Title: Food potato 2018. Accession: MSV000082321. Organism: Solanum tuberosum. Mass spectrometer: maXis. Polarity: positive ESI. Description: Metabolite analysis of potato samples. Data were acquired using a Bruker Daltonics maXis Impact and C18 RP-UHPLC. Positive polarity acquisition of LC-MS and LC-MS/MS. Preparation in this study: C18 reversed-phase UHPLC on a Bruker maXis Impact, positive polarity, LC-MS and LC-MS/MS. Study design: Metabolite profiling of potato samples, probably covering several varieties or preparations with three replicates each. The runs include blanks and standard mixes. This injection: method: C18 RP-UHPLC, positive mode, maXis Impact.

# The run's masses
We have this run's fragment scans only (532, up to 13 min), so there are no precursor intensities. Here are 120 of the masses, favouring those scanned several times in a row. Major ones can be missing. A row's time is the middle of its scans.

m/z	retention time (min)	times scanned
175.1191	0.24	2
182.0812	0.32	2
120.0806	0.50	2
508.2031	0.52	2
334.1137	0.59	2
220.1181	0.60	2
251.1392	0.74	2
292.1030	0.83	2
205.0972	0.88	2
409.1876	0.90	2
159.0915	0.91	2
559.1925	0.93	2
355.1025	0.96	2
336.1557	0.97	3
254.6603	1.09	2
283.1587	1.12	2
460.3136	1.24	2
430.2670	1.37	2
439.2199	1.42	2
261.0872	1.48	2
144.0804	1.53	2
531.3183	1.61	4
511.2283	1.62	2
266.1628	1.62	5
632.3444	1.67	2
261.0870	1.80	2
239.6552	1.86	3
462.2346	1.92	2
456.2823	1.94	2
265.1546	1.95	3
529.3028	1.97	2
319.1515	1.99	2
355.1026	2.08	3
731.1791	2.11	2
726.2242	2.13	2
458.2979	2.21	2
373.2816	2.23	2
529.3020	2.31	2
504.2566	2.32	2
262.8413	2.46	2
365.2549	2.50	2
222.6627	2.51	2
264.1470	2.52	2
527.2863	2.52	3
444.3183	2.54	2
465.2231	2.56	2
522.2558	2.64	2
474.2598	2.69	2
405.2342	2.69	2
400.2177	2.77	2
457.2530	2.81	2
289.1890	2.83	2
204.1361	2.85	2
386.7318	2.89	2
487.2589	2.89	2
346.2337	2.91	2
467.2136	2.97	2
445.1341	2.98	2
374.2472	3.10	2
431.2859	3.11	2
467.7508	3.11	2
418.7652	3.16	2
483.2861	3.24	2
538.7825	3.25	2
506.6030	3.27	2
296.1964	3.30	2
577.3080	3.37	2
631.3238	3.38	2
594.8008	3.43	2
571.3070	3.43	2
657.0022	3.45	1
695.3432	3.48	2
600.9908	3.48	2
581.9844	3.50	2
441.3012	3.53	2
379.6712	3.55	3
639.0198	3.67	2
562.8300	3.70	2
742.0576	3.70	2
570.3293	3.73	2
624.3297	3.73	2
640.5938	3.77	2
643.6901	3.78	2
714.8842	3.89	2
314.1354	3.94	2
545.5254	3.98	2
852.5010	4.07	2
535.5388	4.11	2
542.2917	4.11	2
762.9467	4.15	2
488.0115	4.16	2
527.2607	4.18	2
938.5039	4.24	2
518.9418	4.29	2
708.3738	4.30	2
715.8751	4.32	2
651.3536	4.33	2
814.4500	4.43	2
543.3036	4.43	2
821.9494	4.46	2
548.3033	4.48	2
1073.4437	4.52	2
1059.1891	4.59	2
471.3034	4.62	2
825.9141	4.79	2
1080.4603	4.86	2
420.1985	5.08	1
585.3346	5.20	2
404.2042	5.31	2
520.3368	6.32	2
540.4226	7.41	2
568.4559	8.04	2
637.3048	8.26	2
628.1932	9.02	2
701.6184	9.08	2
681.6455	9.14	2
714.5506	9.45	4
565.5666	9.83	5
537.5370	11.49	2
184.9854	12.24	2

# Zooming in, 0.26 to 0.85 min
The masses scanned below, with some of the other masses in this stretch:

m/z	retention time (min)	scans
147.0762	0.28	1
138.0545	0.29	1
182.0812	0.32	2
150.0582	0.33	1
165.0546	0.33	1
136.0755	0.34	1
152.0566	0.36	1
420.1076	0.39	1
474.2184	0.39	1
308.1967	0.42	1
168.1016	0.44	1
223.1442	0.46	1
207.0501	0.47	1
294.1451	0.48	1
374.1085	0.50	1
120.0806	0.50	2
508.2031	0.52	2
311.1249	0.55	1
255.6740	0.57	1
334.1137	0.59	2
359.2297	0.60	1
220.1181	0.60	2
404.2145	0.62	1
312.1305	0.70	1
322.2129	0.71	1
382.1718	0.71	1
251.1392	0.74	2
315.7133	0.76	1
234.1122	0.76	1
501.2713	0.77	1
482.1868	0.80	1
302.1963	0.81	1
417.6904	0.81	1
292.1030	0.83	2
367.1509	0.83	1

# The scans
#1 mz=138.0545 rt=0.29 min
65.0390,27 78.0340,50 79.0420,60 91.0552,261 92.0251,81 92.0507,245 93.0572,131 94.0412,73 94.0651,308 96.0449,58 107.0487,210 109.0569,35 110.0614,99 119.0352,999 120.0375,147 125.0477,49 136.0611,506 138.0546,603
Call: The ion is C7H8NO2+.

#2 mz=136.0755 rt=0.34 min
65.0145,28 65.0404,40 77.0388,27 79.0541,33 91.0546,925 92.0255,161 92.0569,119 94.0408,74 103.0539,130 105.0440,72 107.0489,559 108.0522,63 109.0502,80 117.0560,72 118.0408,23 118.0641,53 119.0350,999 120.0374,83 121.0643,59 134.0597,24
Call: The ion is C8H10NO+. May be an in-source fragment.
Peak assignments:
  m/z 118.0641 C8H8N+ loss of H2O
  m/z 107.0489 C7H7O+ loss of CH3N
  m/z 92.0255 C6H4O+•
  m/z 91.0546 C7H7+ loss of CH3NO

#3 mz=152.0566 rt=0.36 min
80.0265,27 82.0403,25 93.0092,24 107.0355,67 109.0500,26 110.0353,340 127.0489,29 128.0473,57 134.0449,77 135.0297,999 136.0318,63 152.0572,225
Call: [M+H]+, C5H5N5O, Nc1nc(O)c2[nH]cnc2n1, guanine [level 2] The spectrum does not separate it from Isoguanine (Nc1nc(=O)[nH]c2nc[nH]c12).
Peak assignments:
  m/z 152.0572 C5H6N5O+ precursor
  m/z 135.0297 C5H3N4O+ loss of NH3
  m/z 134.0449 C5H4N5+ loss of H2O
  m/z 110.0353 C4H4N3O+ loss of CH2N2
  m/z 109.0500 C4H5N4+ loss of HNCO

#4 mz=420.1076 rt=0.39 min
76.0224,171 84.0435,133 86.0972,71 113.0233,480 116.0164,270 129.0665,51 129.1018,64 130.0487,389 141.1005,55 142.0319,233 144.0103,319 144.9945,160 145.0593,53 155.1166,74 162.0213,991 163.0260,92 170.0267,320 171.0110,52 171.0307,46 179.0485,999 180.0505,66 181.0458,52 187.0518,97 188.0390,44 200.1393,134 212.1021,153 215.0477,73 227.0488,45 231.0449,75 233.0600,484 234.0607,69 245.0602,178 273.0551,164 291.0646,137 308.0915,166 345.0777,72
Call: C15H22N3O9S+; most likely C15H21N3O9S as [M+H]+. No structure assigned.
Peak assignments:
  m/z 308.0915 C10H18N3O6S+ loss of C5H4O3
  m/z 291.0646 C10H15N2O6S+ loss of C5H7NO3
  m/z 273.0551 C10H13N2O5S+ loss of C5H9NO4
  m/z 231.0449 C4H11N2O9+ loss of C11H11NS
  m/z 227.0488 C9H11N2O3S+ loss of C6H11NO6
  m/z 215.0477 C8H11N2O3S+
  m/z 212.1021 C9H14N3O3+
  m/z 200.1393 C9H18N3O2+
  m/z 188.0390 C3H10NO8+
  m/z 181.0458 C4H9N2O6+
  m/z 171.0110 C7H7O3S+
  m/z 170.0267 C7H8NO2S+
  m/z 162.0213 C5H8NO3S+
  m/z 155.1166 C8H15N2O+
  m/z 144.9945 C5H5O3S+
  m/z 144.0103 C5H6NO2S+
  m/z 142.0319 C6H8NOS+
  m/z 130.0487 C5H8NO3+
  m/z 129.0665 C5H9N2O2+
  m/z 116.0164 C4H6NOS+
  m/z 113.0233 C5H5O3+
  m/z 86.0972 C5H12N+
  m/z 84.0435 C4H6NO+
  m/z 76.0224 C2H6NS+

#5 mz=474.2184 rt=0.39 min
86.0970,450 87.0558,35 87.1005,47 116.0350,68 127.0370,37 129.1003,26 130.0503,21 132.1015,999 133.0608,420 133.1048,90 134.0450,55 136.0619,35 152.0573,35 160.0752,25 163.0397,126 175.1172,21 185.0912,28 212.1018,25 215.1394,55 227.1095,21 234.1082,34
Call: Small ions: 116.0350 C4H6NO3+, 86.0970 C5H12N+. Often a marker: 86.0970 (leucine or isoleucine immonium); isomers are possible.

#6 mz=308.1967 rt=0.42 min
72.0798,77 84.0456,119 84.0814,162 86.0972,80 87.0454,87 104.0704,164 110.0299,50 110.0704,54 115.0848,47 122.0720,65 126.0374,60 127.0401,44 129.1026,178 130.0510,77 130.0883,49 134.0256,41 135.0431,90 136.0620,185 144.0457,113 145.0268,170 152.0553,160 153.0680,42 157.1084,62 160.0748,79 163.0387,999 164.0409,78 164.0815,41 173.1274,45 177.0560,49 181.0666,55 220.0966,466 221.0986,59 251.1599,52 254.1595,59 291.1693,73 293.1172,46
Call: C16H26N3O3+; most likely C16H25N3O3 as [M+H]+. No structure assigned.
Possible structures for C16H25N3O3 [M+H]+ (probability):
  45% N-caffeoylspermidine, NCCCCNCCCNC(=O)C=Cc1ccc(O)c(O)c1
  7% NCCCNCCCCNC(=O)C=Cc1ccc(O)c(O)c1 (in silico)
  48% something else
Peak assignments:
  m/z 291.1693 C16H23N2O3+ loss of NH3
  m/z 220.0966 C12H14NO3+ loss of C4H12N2
  m/z 173.1274 C8H17N2O2+ loss of C8H9NO
  m/z 164.0815 C8H10N3O+ loss of C8H16O2
  m/z 163.0387 C9H7O3+ loss of C7H19N3
  m/z 160.0748 C10H10NO+ loss of C6H16N2O2
  m/z 136.0620 C7H8N2O+•
  m/z 135.0431 C8H7O2+ loss of C8H19N3O
  m/z 110.0704 C5H8N3+ loss of C11H18O3
  m/z 104.0704 C4H10NO2+
  m/z 86.0972 C5H12N+
  m/z 84.0814 C5H10N+
  m/z 72.0798 C4H10N+

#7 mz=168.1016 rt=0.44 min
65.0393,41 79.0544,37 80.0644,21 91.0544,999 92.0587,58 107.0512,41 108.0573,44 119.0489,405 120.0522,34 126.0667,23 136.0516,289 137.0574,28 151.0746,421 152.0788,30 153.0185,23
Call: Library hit: 3-methoxytyramine; C9H13NO2; [M+H]+; COc1cc(CCN)ccc1O.
Peak assignments:
  m/z 151.0746 C9H11O2+ loss of NH3
  m/z 136.0516 C8H8O2+•
  m/z 119.0489 C8H7O+
  m/z 91.0544 C7H7+ benzyl/tropylium
  m/z 79.0544 C6H7+ loss of C3H7NO2
  m/z 65.0393 C5H5+ loss of C4H9NO2

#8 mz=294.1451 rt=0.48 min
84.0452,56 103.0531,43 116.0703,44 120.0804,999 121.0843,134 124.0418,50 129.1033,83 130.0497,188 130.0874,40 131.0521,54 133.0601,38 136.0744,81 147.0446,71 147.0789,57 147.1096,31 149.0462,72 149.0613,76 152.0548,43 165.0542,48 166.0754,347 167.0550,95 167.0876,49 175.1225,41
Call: Likely Phe-Gln, NC(=O)CCC(NC(=O)C(N)Cc1ccccc1)C(=O)O or a close isomer (C14H19N3O4, [M+H]+). A better scan would help confirm this.
Peak assignments:
  m/z 175.1225 C11H15N2+ loss of C3H5NO4
  m/z 165.0542 C9H9O3+ loss of C5H11N3O
  m/z 147.0446 C9H7O2+ loss of C5H13N3O2
  m/z 136.0744 C8H10NO+ loss of C6H10N2O3
  m/z 130.0497 C5H8NO3+ loss of C9H12N2O
  m/z 116.0703 C5H10NO2+ loss of C9H10N2O2
  m/z 103.0531 C8H7+ loss of C6H13N3O4
  m/z 84.0452 C4H6NO+

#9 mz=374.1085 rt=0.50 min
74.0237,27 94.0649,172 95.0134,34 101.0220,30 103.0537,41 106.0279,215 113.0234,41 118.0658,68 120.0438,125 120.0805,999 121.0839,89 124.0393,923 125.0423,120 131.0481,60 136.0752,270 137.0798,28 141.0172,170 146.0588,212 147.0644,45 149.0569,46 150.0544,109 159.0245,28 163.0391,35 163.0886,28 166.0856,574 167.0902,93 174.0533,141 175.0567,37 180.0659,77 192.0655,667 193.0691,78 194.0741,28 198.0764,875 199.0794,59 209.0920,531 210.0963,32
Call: Ion formula probably C15H20NO10+.
Peak assignments:
  m/z 198.0764 C9H12NO4+ loss of C6H8O6
  m/z 192.0655 C10H10NO3+ loss of C5H10O7
  m/z 180.0659 C9H10NO3+ loss of C6H10O7
  m/z 166.0856 C9H12NO2+
  m/z 150.0544 C8H8NO2+
  m/z 146.0588 C9H8NO+
  m/z 141.0172 C6H5O4+
  m/z 136.0752 C8H10NO+
  m/z 131.0481 C9H7O+
  m/z 124.0393 C6H6NO2+
  m/z 120.0438 C7H6NO+
  m/z 118.0658 C8H8N+
  m/z 113.0234 C5H5O3+
  m/z 106.0279 C6H4NO+
  m/z 103.0537 C8H7+
  m/z 94.0649 C6H8N+

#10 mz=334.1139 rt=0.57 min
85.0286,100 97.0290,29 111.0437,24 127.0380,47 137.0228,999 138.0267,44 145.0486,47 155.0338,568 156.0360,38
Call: C13H20NO9+; most likely C13H16O9 as [M+NH4]+. No structure assigned.
Possible structures for C13H16O9 [M+NH4]+ (probability):
  4% 2,3-dihydroxybenzoic acid 3-O-glucoside, O=C(O)c1cccc(OC2OC(CO)C(O)C(O)C2O)c1O
  3% 2,5-dihydroxybenzoic acid 2-O-glucoside, O=C(O)c1cc(O)ccc1OC1OC(CO)C(O)C(O)C1O
  3% gentisic acid 5-O-beta-glucoside, O=C(O)c1cc(OC2OC(CO)C(O)C(O)C2O)ccc1O
  90% something else
Peak assignments:
  m/z 155.0338 C7H7O4+ loss of C6H13NO5
  m/z 145.0486 C6H9O4+ loss of C7H11NO5
  m/z 137.0228 C7H5O3+ loss of C6H15NO6
  m/z 127.0380 C6H7O3+
  m/z 85.0286 C4H5O2+

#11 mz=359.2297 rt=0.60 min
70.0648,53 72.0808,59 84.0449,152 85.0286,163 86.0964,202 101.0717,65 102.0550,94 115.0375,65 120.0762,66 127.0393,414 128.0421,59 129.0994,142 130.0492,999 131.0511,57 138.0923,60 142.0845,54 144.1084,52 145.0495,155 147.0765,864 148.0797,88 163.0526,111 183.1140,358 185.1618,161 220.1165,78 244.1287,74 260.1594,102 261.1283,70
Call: C16H31N4O5+; most likely C16H30N4O5 as [M+H]+. No structure assigned. Class: Polypeptides.
Possible structures for C16H30N4O5 [M+H]+ (probability):
  8% Val-Leu-Gln, CC(C)CC(NC(=O)C(N)C(C)C)C(=O)NC(CCC(N)=O)C(=O)O
  5% Val-Ile-Gln, CCC(C)C(NC(=O)C(N)C(C)C)C(=O)NC(CCC(N)=O)C(=O)O
  3% Leu-Val-Gln, CC(C)CC(N)C(=O)NC(C(=O)NC(CCC(N)=O)C(=O)O)C(C)C
  84% something else
Peak assignments:
  m/z 260.1594 C11H22N3O4+ loss of C5H9NO
  m/z 244.1287 C10H18N3O4+ loss of C6H13NO
  m/z 220.1165 C9H18NO5+ loss of C7H13N3
  m/z 147.0765 C5H11N2O3+
  m/z 130.0492 C5H8NO3+
  m/z 127.0393 C6H7O3+
  m/z 102.0550 C4H8NO2+
  m/z 101.0717 C4H9N2O+
  m/z 86.0964 C5H12N+
  m/z 85.0286 C4H5O2+
  m/z 84.0449 C4H6NO+
  m/z 72.0808 C4H10N+
  m/z 70.0648 C4H8N+

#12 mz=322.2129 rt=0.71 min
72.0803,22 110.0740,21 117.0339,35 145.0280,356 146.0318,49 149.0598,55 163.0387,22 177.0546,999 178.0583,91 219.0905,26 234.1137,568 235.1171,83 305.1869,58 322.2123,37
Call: C17H28N3O3+; most likely C17H27N3O3 as [M+H]+. No structure assigned. Class: Phenols.
Possible structures for C17H27N3O3 [M+H]+ (probability):
  18% COc1cc(C=CC(=O)NCCCNCCCCN)ccc1O (in silico)
  15% COc1cc(C=CC(=O)NCCCCNCCCN)ccc1O
  67% something else
Peak assignments:
  m/z 322.2123 C17H28N3O3+ precursor
  m/z 305.1869 C17H25N2O3+ loss of NH3
  m/z 177.0546 C10H9O3+ loss of C7H19N3
  m/z 149.0598 C9H9O2+ loss of C8H19N3O
  m/z 145.0280 C9H5O2+

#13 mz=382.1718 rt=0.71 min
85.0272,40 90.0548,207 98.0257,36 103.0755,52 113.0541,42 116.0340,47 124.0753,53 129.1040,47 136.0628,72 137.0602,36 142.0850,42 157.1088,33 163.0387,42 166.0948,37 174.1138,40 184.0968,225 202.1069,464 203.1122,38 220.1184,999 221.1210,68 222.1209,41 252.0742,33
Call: Tentatively CC(C)(COC1OC(CO)C(O)C(O)C1O)C(O)C(=O)NCCC(=O)O or a related isomer (C15H27NO10, [M+H]+).
Possible structures for C15H27NO10 [M+H]+ (probability):
  24% CC(C)(COC1OC(CO)C(O)C(O)C1O)C(O)C(=O)NCCC(=O)O
  76% something else
Peak assignments:
  m/z 220.1184 C9H18NO5+ loss of C6H10O5
  m/z 202.1069 C9H16NO4+ loss of C6H12O6
  m/z 184.0968 C9H14NO3+ loss of C6H14O7
  m/z 163.0387 C9H7O3+
  m/z 142.0850 C7H12NO2+
  m/z 124.0753 C7H10NO+
  m/z 116.0340 C4H6NO3+
  m/z 103.0755 C5H11O2+
  m/z 90.0548 C3H8NO2+

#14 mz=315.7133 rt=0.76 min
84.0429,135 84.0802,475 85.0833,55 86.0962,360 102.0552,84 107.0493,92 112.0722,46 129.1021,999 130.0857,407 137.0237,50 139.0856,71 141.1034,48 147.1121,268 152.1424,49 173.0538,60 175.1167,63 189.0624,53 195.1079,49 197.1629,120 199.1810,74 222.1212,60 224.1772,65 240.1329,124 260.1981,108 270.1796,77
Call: Small ions: 107.0493 C7H7O+, 102.0552 C4H8NO2+, 86.0962 C5H12N+, 84.0802 C5H10N+. Often a marker: 86.0962 (leucine or isoleucine immonium), 84.0802 (lysine or pipecolate immonium); isomers are possible.

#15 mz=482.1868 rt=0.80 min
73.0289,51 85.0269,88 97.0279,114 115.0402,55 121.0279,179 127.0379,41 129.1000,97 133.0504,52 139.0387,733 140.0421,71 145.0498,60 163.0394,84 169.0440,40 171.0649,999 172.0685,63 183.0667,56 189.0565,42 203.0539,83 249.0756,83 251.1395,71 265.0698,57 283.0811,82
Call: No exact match. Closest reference: Primeverin, COC(=O)c1ccc(OC)cc1OC1OC(COC2OCC(O)C(O)C2O)C(O)C(O)C1O ([M+NH4]+ 494.1868), shifted by -12.0000 (-C). Likely C19H28O13, observed as [M+NH4]+. The formula is firmer than the structure.
Peak assignments:
  m/z 171.0649 C8H11O4+
  m/z 145.0498 C6H9O4+
  m/z 139.0387 C7H7O3+
  m/z 133.0504 C5H9O4+
  m/z 127.0379 C6H7O3+
  m/z 97.0279 C5H5O2+
  m/z 73.0289 C3H5O2+

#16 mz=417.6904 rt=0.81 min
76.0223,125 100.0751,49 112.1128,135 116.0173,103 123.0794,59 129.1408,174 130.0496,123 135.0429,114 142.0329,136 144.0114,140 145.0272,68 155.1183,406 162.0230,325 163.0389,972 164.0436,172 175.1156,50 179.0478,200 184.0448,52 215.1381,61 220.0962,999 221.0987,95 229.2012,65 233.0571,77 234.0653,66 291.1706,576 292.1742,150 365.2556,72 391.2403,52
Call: Small ions: 155.1183 C8H15N2O+, 130.0496 C5H8NO3+, 112.1128 C7H14N+.

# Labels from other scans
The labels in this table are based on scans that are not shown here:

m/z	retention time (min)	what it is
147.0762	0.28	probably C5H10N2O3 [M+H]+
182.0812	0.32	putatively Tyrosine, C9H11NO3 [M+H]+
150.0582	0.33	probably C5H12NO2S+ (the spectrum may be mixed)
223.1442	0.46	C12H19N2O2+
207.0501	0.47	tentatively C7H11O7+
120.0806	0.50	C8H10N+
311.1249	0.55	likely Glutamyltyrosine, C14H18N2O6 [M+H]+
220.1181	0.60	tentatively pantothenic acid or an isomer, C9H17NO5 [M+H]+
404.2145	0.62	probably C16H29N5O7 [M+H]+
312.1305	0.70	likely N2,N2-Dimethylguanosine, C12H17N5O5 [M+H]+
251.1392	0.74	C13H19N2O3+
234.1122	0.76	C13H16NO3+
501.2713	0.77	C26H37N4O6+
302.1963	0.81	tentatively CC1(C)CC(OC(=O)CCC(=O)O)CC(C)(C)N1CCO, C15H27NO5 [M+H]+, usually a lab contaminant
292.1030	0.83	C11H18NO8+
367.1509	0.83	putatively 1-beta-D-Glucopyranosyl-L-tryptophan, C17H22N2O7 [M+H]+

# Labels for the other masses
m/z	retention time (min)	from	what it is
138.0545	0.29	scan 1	probably C7H8NO2+
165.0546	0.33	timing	probably [M+H-NH3]+ of the molecule that gives 182.0812 (putatively Tyrosine)
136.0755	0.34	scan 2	C8H10NO+
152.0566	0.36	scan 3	putatively guanine or an isomer, C5H5N5O [M+H]+
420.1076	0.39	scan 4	probably C15H21N3O9S [M+H]+
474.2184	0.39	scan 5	unlabelled
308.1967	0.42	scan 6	probably C16H25N3O3 [M+H]+
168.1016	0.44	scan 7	putatively 3-methoxytyramine, C9H13NO2 [M+H]+
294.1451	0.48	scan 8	likely Phe-Gln or an isomer, C14H19N3O4 [M+H]+
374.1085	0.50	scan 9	tentatively C15H20NO10+
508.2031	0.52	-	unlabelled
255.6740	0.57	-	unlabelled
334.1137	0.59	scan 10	probably C13H16O9 [M+NH4]+
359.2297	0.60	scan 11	probably C16H30N4O5 [M+H]+
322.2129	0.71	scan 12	probably C17H27N3O3 [M+H]+
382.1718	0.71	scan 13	tentatively CC(C)(COC1OC(CO)C(O)C(O)C1O)C(O)C(=O)NCCC(=O)O or an isomer, C15H27NO10 [M+H]+
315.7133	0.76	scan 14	unlabelled
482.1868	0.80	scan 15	probably C19H28O13 [M+NH4]+
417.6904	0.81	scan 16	unlabelled

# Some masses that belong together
- At 0.32 min, 2 masses probably come from one molecule, putatively Tyrosine (C9H11NO3): 182.0812 [M+H]+ and 165.0546 [M+H-NH3]+.